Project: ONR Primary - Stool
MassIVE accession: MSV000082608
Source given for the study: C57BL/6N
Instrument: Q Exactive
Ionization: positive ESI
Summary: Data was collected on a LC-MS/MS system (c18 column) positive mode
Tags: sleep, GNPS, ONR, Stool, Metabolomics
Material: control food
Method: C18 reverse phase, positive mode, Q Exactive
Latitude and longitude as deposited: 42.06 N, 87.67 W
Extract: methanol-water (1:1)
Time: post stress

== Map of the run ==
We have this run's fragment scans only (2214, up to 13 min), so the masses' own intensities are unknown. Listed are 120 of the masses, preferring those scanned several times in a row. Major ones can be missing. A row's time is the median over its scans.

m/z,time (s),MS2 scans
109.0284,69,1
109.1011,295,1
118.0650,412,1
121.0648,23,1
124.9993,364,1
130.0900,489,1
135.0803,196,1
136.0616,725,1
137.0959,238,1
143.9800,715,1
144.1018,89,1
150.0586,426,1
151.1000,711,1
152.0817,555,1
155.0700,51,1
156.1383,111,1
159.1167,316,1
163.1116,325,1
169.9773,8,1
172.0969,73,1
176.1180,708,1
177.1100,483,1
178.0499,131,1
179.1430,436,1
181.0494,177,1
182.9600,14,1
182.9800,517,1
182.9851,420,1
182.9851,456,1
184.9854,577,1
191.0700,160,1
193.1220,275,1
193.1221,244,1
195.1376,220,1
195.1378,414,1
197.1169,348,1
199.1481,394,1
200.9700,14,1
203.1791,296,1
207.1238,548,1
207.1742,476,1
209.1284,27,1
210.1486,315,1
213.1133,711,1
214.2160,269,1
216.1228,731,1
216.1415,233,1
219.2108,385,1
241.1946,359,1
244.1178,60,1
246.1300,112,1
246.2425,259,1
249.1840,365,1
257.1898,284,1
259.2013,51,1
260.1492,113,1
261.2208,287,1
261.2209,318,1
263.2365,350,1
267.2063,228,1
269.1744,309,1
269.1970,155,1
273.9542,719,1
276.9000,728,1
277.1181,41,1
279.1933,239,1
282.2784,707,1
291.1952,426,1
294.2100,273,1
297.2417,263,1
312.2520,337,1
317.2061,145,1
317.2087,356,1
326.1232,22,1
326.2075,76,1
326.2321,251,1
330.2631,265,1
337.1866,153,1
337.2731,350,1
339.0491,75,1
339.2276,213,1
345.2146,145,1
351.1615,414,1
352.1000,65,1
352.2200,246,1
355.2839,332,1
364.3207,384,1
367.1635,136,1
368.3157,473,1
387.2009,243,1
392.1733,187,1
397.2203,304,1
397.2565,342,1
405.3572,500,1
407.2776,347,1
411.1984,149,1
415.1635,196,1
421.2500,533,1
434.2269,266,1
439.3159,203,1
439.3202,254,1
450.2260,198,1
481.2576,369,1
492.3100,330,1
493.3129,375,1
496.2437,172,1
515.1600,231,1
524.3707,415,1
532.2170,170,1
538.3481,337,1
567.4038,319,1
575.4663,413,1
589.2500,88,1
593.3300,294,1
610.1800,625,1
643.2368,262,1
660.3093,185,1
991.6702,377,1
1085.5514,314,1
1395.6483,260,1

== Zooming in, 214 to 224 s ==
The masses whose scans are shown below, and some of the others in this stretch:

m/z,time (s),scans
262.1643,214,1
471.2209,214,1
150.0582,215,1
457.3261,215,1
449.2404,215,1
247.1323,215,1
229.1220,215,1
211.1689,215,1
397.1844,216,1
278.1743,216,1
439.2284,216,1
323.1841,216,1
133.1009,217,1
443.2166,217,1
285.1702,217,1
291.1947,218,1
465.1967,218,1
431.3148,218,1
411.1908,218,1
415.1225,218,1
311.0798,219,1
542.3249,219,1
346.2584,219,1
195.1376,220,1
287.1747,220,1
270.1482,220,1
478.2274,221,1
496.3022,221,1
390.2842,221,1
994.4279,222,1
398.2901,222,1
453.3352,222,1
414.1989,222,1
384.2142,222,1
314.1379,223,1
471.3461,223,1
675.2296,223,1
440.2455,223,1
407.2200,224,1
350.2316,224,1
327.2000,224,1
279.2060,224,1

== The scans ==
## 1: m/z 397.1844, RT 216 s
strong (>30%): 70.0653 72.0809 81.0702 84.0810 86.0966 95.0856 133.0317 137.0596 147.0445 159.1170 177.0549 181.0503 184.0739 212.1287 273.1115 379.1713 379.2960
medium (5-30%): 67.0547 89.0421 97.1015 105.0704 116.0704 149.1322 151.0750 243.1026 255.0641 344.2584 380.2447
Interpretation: Fragments with one fitting formula: 159.1170 C12H15+, 149.1322 C11H17+, 116.0704 C5H10NO2+, 105.0704 C8H9+, 97.1015 C7H13+, 95.0856 C7H11+, 86.0966 C5H12N+, 84.0810 C5H10N+, 81.0702 C6H9+, 72.0809 C4H10N+, 70.0653 C4H8N+, 67.0547 C5H7+. Ranked ion formulas (unconfirmed): C19H26N4NaO4+, score 0.09. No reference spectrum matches.

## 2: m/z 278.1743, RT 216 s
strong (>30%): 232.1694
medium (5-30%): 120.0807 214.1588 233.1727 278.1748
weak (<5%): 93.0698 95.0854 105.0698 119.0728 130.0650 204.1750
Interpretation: C16H24NO3+; most likely C16H23NO3 as [M+H]+. No structure assigned. Confidence 0.99. Class: Carboxylic acids and derivatives.
Peak assignments: 278.1748 C16H24NO3+ (precursor); 232.1694 C15H22NO+ (loss of CH2O2); 214.1588 C15H20N+ (loss of CH2O2 + H2O); 120.0807 C8H10N+ (loss of C8H14O3)
Candidates for C16H23NO3 [M+H]+, with the chance of each: CCCCCC(=O)CNC(Cc1ccccc1)C(=O)O (in silico) (18%); none of these (82%)

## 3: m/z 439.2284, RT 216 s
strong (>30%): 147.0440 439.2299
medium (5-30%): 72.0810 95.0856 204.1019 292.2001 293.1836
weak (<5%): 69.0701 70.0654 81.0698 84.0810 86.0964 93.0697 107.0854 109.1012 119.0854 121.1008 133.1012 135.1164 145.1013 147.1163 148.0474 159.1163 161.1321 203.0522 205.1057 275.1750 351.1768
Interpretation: Fragments with one fitting formula: 161.1321 C12H17+, 159.1163 C12H15+, 147.1163 C11H15+, 145.1013 C11H13+, 135.1164 C10H15+, 133.1012 C10H13+, 121.1008 C9H13+, 119.0854 C9H11+, 109.1012 C8H13+, 107.0854 C8H11+, 95.0856 C7H11+, 93.0697 C7H9+, 86.0964 C5H12N+, 84.0810 C5H10N+, 81.0698 C6H9+, 72.0810 C4H10N+, 70.0654 C4H8N+, 69.0701 C5H9+. Formula: undetermined. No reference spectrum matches.

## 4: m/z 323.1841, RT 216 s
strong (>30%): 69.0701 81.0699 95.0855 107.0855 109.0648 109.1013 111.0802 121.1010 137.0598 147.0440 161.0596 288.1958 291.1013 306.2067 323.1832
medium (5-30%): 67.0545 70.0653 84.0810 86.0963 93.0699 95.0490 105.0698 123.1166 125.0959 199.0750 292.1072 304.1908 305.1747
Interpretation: Neutral losses: H2O to 305.1747. Fragments with one fitting formula: 125.0959 C8H13O+, 123.1166 C9H15+, 121.1010 C9H13+, 111.0802 C7H11O+, 109.1013 C8H13+, 109.0648 C7H9O+, 107.0855 C8H11+, 105.0698 C8H9+, 95.0855 C7H11+, 95.0490 C6H7O+, 93.0699 C7H9+, 86.0963 C5H12N+, 84.0810 C5H10N+, 81.0699 C6H9+, 70.0653 C4H8N+, 69.0701 C5H9+, 67.0545 C5H7+. Formula: undetermined. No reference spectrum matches.

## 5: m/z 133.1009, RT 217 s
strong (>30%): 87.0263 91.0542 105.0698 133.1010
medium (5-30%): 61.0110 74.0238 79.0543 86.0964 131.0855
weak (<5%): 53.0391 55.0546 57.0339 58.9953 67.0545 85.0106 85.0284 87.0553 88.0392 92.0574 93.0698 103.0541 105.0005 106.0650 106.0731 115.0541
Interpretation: Neutral losses: C2H4 to 105.0698, C3H6 to 91.0542. Fragments with one fitting formula: 131.0855 C10H11+, 105.0698 C8H9+, 91.0542 C7H7+, 79.0543 C6H7+. Formula: undetermined. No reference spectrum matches.

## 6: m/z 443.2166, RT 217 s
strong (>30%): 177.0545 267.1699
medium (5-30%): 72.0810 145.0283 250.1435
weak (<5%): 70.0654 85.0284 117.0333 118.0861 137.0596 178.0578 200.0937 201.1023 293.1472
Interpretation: Level 3: related to the [M+H]+ ion of Diferuloyl putrescine, COc1cc(C=CC(=O)NCCCCNC(=O)C=Cc2ccc(O)c(OC)c2)ccc1O, with +H2 (+2.0157 Da). Ion C24H31N2O6+, neutral C24H30N2O6. Probably two more hydrogens (a reduced form); the site is not known. The link is tentative.
Peak assignments: 267.1699 C14H23N2O3+ (loss of C10H8O3); 250.1435 C14H20NO3+ (loss of C10H11NO3); 177.0545 C10H9O3+; 145.0283 C9H5O2+; 117.0333 C8H5O+

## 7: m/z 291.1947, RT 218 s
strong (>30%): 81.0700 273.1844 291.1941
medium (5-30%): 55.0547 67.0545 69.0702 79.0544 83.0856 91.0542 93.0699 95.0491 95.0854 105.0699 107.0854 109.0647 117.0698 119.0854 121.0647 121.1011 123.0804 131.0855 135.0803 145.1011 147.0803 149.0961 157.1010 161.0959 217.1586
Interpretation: Ion formula C18H27O3+; adduct and structure open. Confidence 1.00.
Peak assignments: 291.1941 C18H27O3+ (precursor); 273.1844 C18H25O2+ (loss of H2O); 217.1586 C15H21O+ (loss of C3H6O2); 161.0959 C11H13O+ (loss of C7H14O2); 157.1010 C12H13+ (loss of C6H14O3); 149.0961 C10H13O+ (loss of C8H14O2); 147.0803 C10H11O+ (loss of C8H16O2); 145.1011 C11H13+ (loss of C7H14O3); 135.0803 C9H11O+ (loss of C9H16O2); 131.0855 C10H11+ (loss of C8H16O3); 123.0804 C8H11O+ (loss of C10H16O2); 121.1011 C9H13+ (loss of C9H14O3); 121.0647 C8H9O+ (loss of C10H18O2); 119.0854 C9H11+ (loss of C9H16O3); 117.0698 C9H9+ (loss of C9H18O3); 109.0647 C7H9O+ (loss of C11H18O2); 107.0854 C8H11+ (loss of C10H16O3); 105.0699 C8H9+ (loss of C10H18O3); 95.0854 C7H11+ (loss of C11H16O3); 95.0491 C6H7O+ (loss of C12H20O2); 93.0699 C7H9+ (loss of C11H18O3); 91.0542 C7H7+; 83.0856 C6H11+; 81.0700 C6H9+; 79.0544 C6H7+; 69.0702 C5H9+; 67.0545 C5H7+; 55.0547 C4H7+

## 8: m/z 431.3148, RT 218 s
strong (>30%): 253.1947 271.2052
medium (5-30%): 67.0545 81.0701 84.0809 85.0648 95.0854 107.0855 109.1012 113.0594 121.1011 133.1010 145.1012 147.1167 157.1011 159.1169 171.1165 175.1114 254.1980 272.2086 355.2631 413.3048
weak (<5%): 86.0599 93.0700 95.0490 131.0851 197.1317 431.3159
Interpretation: Ion formula C27H43O4+; adduct and structure open. Confidence 1.00. Class: Steroids and steroid derivatives.
Peak assignments: 431.3159 C27H43O4+ (precursor); 413.3048 C27H41O3+ (loss of H2O); 355.2631 C24H35O2+ (loss of C3H8O2); 271.2052 C19H27O+ (loss of C8H16O3); 253.1947 C19H25+ (loss of C8H18O4); 197.1317 C15H17+; 175.1114 C12H15O+; 171.1165 C13H15+; 159.1169 C12H15+; 157.1011 C12H13+; 147.1167 C11H15+; 145.1012 C11H13+; 133.1010 C10H13+; 131.0851 C10H11+; 121.1011 C9H13+; 113.0594 C6H9O2+; 109.1012 C8H13+; 107.0855 C8H11+; 95.0854 C7H11+; 95.0490 C6H7O+; 93.0700 C7H9+; 85.0648 C5H9O+; 81.0701 C6H9+; 67.0545 C5H7+

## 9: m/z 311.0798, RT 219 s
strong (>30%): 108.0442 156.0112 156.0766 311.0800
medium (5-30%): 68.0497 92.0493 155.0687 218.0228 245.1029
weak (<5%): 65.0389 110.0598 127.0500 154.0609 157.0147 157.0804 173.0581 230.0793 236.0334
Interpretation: [M+H]+, C12H14N4O4S, COc1cc(NS(=O)(=O)c2ccc(N)cc2)nc(OC)n1, Sulfadimethoxine [level 2] Could also be Sulfadoxine (COc1ncnc(NS(=O)(=O)c2ccc(N)cc2)c1OC). Compound class: Benzene and substituted derivatives.
Peak assignments: 311.0800 C12H15N4O4S+ (precursor); 245.1029 C12H13N4O2+ (loss of H2O2S); 218.0228 C6H8N3O4S+ (loss of C6H7N); 156.0766 C6H10N3O2+ (loss of C6H5NO2S); 156.0112 C6H6NO2S+ (loss of C6H9N3O2); 154.0609 C6H8N3O2+ (loss of C6H7NO2S); 127.0500 C5H7N2O2+ (loss of C7H8N2O2S); 110.0598 C6H8NO+; 108.0442 C6H6NO+; 92.0493 C6H6N+; 65.0389 C5H5+

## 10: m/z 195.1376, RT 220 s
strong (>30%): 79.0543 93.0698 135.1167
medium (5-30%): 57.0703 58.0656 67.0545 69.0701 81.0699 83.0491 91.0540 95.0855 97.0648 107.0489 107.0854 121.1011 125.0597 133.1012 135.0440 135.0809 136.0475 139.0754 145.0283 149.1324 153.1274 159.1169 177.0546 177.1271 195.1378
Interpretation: Ion formula C12H19O2+; adduct and structure open. Confidence 1.00.
Peak assignments: 195.1378 C12H19O2+ (precursor); 177.1271 C12H17O+ (loss of H2O); 159.1169 C12H15+ (loss of 2 H2O); 153.1274 C10H17O+ (loss of C2H2O); 149.1324 C11H17+ (loss of CH2O2); 139.0754 C8H11O2+ (loss of C4H8); 135.1167 C10H15+ (loss of C2H4O2); 135.0809 C9H11O+ (loss of C3H8O); 133.1012 C10H13+ (loss of C2H6O2); 125.0597 C7H9O2+ (loss of C5H10); 121.1011 C9H13+ (loss of C3H6O2); 107.0854 C8H11+ (loss of C4H8O2); 107.0489 C7H7O+ (loss of C5H12O); 97.0648 C6H9O+ (loss of C6H10O); 95.0855 C7H11+ (loss of C5H8O2); 93.0698 C7H9+ (loss of C5H10O2); 91.0540 C7H7+ (loss of C5H12O2); 83.0491 C5H7O+ (loss of C7H12O); 81.0699 C6H9+ (loss of C6H10O2); 79.0543 C6H7+ (loss of C6H12O2); 69.0701 C5H9+ (loss of C7H10O2); 67.0545 C5H7+ (loss of C7H12O2); 57.0703 C4H9+ (loss of C8H10O2)

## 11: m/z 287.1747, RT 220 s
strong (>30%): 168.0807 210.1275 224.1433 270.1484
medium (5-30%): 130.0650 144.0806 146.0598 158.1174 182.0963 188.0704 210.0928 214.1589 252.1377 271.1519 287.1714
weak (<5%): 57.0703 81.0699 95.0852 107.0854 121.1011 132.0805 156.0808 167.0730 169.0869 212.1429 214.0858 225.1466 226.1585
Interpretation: [M+H]+ of C17H22N2O2, probably CCCCCC1NC(C(=O)O)Cc2c1[nH]c1ccccc21. Confidence 0.70. Class: Harmala alkaloids.
Peak assignments: 270.1484 C17H20NO2+ (loss of NH3); 252.1377 C17H18NO+ (loss of H2O + NH3); 224.1433 C16H18N+ (loss of CH5NO2); 214.1589 C15H20N+ (loss of C2H3NO2); 210.1275 C15H16N+ (loss of C2H7NO2); 188.0704 C11H10NO2+ (loss of C6H13N); 182.0963 C13H12N+ (loss of C4H11NO2); 168.0807 C12H10N+ (loss of C5H13NO2); 158.1174 C8H16NO2+ (loss of C9H7N); 146.0598 C9H8NO+ (loss of C8H15NO); 144.0806 C10H10N+ (loss of C7H13NO2); 130.0650 C9H8N+ indolylmethyl (quinolinium)
Candidates for C17H22N2O2 [M+H]+, with the chance of each: CCCCCC1NC(C(=O)O)Cc2c1[nH]c1ccccc21 (70%); none of these (30%)

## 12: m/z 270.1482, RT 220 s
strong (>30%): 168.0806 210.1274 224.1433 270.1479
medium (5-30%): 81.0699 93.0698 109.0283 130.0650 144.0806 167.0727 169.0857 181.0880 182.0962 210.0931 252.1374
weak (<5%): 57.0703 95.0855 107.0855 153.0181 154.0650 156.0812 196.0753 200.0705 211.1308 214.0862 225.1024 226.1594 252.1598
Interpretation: Elutes with scan 11, and together they fit one molecule, C17H22N2O2, as [M+H]+ there and [M+H-NH3]+ here. That would make the ion C17H20NO2+.
Peak assignments: 270.1479 C17H20NO2+ (precursor); 252.1374 C17H18NO+ (loss of H2O); 224.1433 C16H18N+ (loss of CH2O2); 214.0862 C13H12NO2+ (loss of C4H8); 210.1274 C15H16N+ (loss of C2H4O2); 182.0962 C13H12N+ (loss of C4H8O2); 168.0806 C12H10N+ (loss of C5H10O2); 154.0650 C11H8N+ (loss of C6H12O2); 144.0806 C10H10N+ (loss of C7H10O2); 130.0650 C9H8N+ (loss of C8H12O2); 109.0283 C6H5O2+ (loss of C11H15N); 93.0698 C7H9+ (loss of C10H11NO2); 81.0699 C6H9+ (loss of C11H11NO2); 57.0703 C4H9+

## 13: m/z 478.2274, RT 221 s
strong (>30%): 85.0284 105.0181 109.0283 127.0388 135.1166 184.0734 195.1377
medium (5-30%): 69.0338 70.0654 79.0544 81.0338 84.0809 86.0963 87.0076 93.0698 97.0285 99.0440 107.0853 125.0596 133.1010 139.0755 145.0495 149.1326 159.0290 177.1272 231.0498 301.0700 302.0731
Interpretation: The ion is best explained as C21H36NO11+.
Peak assignments: 231.0498 C9H11O7+; 195.1377 C12H19O2+; 177.1272 C12H17O+; 159.0290 C6H7O5+; 149.1326 C11H17+; 145.0495 C6H9O4+; 139.0755 C8H11O2+; 135.1166 C10H15+; 133.1010 C10H13+; 127.0388 C6H7O3+; 125.0596 C7H9O2+; 109.0283 C6H5O2+; 107.0853 C8H11+; 105.0181 C3H5O4+; 99.0440 C5H7O2+; 97.0285 C5H5O2+; 93.0698 C7H9+; 87.0076 C3H3O3+; 85.0284 C4H5O2+; 81.0338 C5H5O+; 79.0544 C6H7+; 69.0338 C4H5O+

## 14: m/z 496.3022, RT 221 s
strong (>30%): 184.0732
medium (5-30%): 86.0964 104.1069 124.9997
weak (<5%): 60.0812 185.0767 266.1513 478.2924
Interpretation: Lipid PC 15:0 (C23H46NO8P, [M+H]+); chains and positions are not fixed. Confidence 0.95.
Peak assignments: 184.0732 C5H15NO4P+; 124.9997 C2H6O4P+; 104.1069 C5H14NO+; 86.0964 C5H12N+

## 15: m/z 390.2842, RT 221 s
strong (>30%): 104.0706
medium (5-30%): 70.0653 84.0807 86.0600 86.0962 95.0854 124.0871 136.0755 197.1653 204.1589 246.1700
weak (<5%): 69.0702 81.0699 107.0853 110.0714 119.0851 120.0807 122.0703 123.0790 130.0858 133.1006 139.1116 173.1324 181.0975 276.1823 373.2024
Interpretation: Ion C20H40NO6+; neutral C20H39NO6, RDBE 2; structure open.
Peak assignments: 246.1700 C12H24NO4+ (loss of C8H16O2); 204.1589 C10H22NO3+ (loss of C10H18O3); 136.0755 C8H10NO+; 104.0706 C4H10NO2+; 95.0854 C7H11+; 86.0962 C5H12N+; 86.0600 C4H8NO+; 84.0807 C5H10N+; 70.0653 C4H8N+

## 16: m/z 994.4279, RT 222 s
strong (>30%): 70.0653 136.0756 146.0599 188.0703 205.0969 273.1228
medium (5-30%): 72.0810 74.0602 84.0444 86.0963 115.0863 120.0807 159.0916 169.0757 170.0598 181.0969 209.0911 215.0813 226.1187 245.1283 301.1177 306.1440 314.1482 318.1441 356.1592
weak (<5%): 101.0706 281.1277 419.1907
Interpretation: Fragments with one fitting formula: 159.0916 C10H11N2+, 136.0756 C8H10NO+, 120.0807 C8H10N+, 115.0863 C5H11N2O+, 86.0963 C5H12N+, 84.0444 C4H6NO+, 74.0602 C3H8NO+, 72.0810 C4H10N+, 70.0653 C4H8N+. Formula: undetermined. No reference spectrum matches.

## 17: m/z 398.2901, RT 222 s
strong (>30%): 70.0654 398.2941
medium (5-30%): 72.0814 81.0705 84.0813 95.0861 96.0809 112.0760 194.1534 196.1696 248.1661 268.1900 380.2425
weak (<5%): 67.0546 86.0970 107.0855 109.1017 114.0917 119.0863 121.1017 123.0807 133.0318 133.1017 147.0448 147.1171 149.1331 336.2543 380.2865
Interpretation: Ranked ion formulas (unconfirmed): C22H40NO5+, score 0.85. Assuming C22H40NO5+: peaks explained: 336.2543 C20H34NO3+, 268.1900 C15H26NO3+, 196.1696 C12H22NO+, 194.1534 C12H20NO+, 149.1331 C11H17+, 147.1171 C11H15+, 147.0448 C9H7O2+, 133.1017 C10H13+, 123.0807 C8H11O+, 121.1017 C9H13+, 119.0863 C9H11+, 114.0917 C6H12NO+, 112.0760 C6H10NO+, 109.1017 C8H13+, 107.0855 C8H11+, 96.0809 C6H10N+, 95.0861 C7H11+, 86.0970 C5H12N+, 84.0813 C5H10N+, 81.0705 C6H9+, 72.0814 C4H10N+, 70.0654 C4H8N+, 67.0546 C5H7+. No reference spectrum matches.

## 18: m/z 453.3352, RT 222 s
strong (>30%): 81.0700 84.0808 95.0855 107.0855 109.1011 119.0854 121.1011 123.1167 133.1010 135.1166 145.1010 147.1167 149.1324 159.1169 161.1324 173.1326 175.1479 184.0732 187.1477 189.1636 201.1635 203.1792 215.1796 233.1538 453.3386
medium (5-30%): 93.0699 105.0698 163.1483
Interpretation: Fragments with one fitting formula: 173.1326 C13H17+, 163.1483 C12H19+, 161.1324 C12H17+, 159.1169 C12H15+, 149.1324 C11H17+, 147.1167 C11H15+, 145.1010 C11H13+, 135.1166 C10H15+, 133.1010 C10H13+, 123.1167 C9H15+, 121.1011 C9H13+, 119.0854 C9H11+, 109.1011 C8H13+, 107.0855 C8H11+, 105.0698 C8H9+, 95.0855 C7H11+, 93.0699 C7H9+, 84.0808 C5H10N+, 81.0700 C6H9+. Formula: undetermined. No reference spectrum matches.

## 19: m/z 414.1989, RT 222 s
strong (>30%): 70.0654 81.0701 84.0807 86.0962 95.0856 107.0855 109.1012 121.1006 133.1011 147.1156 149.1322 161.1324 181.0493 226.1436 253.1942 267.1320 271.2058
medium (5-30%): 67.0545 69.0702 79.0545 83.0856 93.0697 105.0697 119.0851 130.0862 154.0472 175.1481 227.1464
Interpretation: Fragments with one fitting formula: 161.1324 C12H17+, 149.1322 C11H17+, 133.1011 C10H13+, 130.0862 C6H12NO2+, 121.1006 C9H13+, 119.0851 C9H11+, 109.1012 C8H13+, 107.0855 C8H11+, 105.0697 C8H9+, 95.0856 C7H11+, 93.0697 C7H9+, 86.0962 C5H12N+, 84.0807 C5H10N+, 83.0856 C6H11+, 81.0701 C6H9+, 79.0545 C6H7+, 70.0654 C4H8N+, 69.0702 C5H9+, 67.0545 C5H7+. Formula: undetermined. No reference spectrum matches.

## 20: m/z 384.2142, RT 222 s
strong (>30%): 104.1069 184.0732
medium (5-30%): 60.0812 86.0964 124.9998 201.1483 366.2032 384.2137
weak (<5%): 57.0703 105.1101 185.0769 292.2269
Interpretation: A weak lead: LPC 8:0, C16H34NO7P, [M+H]+. Confidence 0.62.
Peak assignments: 384.2137 C16H35NO7P+ (precursor); 366.2032 C16H33NO6P+ (loss of H2O); 201.1483 C11H21O3+ (loss of C5H14NO4P); 184.0732 C5H15NO4P+; 124.9998 C2H6O4P+; 104.1069 C5H14NO+; 86.0964 C5H12N+; 60.0812 C3H10N+

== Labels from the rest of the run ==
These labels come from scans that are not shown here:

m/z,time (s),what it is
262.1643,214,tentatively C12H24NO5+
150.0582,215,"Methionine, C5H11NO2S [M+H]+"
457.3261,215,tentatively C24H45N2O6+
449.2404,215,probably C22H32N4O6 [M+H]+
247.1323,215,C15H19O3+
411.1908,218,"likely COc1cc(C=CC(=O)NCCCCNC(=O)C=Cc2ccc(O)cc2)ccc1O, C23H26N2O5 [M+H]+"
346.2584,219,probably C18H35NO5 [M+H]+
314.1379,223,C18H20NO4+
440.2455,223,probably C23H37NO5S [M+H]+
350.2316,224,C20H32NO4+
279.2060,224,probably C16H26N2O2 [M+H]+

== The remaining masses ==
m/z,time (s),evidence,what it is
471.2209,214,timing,probably [M+Na]+ of the molecule that gives 449.2404 (C22H32N4O6)
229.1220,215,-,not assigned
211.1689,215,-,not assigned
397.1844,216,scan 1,not assigned
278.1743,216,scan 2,probably C16H23NO3 [M+H]+
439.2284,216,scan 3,not assigned
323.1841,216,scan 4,not assigned
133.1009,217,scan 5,not assigned
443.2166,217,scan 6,probably C24H30N2O6 [M+H]+
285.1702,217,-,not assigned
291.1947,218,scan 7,C18H27O3+
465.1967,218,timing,probably [M+Na]+ of the molecule that gives 443.2166 (C24H30N2O6)
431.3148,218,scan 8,C27H43O4+
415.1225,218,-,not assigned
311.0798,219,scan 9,"putatively Sulfadimethoxine or an isomer, C12H14N4O4S [M+H]+, often an added standard"
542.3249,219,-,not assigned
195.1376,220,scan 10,C12H19O2+
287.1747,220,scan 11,"likely CCCCCC1NC(C(=O)O)Cc2c1[nH]c1ccccc21, C17H22N2O2 [M+H]+"
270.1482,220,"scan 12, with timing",probably [M+H-NH3]+ of the molecule that gives 287.1747 (likely CCCCCC1NC(C(=O)O)Cc2c1[nH]c1ccccc21)
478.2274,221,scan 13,C21H36NO11+
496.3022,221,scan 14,"PC 15:0, C23H46NO8P [M+H]+"
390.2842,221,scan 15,C20H40NO6+
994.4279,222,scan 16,not assigned
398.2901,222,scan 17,not assigned
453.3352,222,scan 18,not assigned
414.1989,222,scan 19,not assigned
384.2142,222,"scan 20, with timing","tentatively LPC 8:0, C16H34NO7P [M+H]+, though it may just be [M+K]+ of the molecule that gives 346.2584 (C18H35NO5)"
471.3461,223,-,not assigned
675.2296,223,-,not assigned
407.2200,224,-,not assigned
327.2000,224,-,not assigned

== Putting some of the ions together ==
- At 215 s, 2 masses probably come from one molecule, C22H32N4O6: 449.2404 [M+H]+ and 471.2209 [M+Na]+.
- At 217 s, 2 masses probably come from one molecule, C24H30N2O6: 443.2166 [M+H]+ and 465.1967 [M+Na]+.
- At 220 s, 2 masses probably come from one molecule, likely CCCCCC1NC(C(=O)O)Cc2c1[nH]c1ccccc21 (C17H22N2O2): 287.1747 [M+H]+ and 270.1482 [M+H-NH3]+.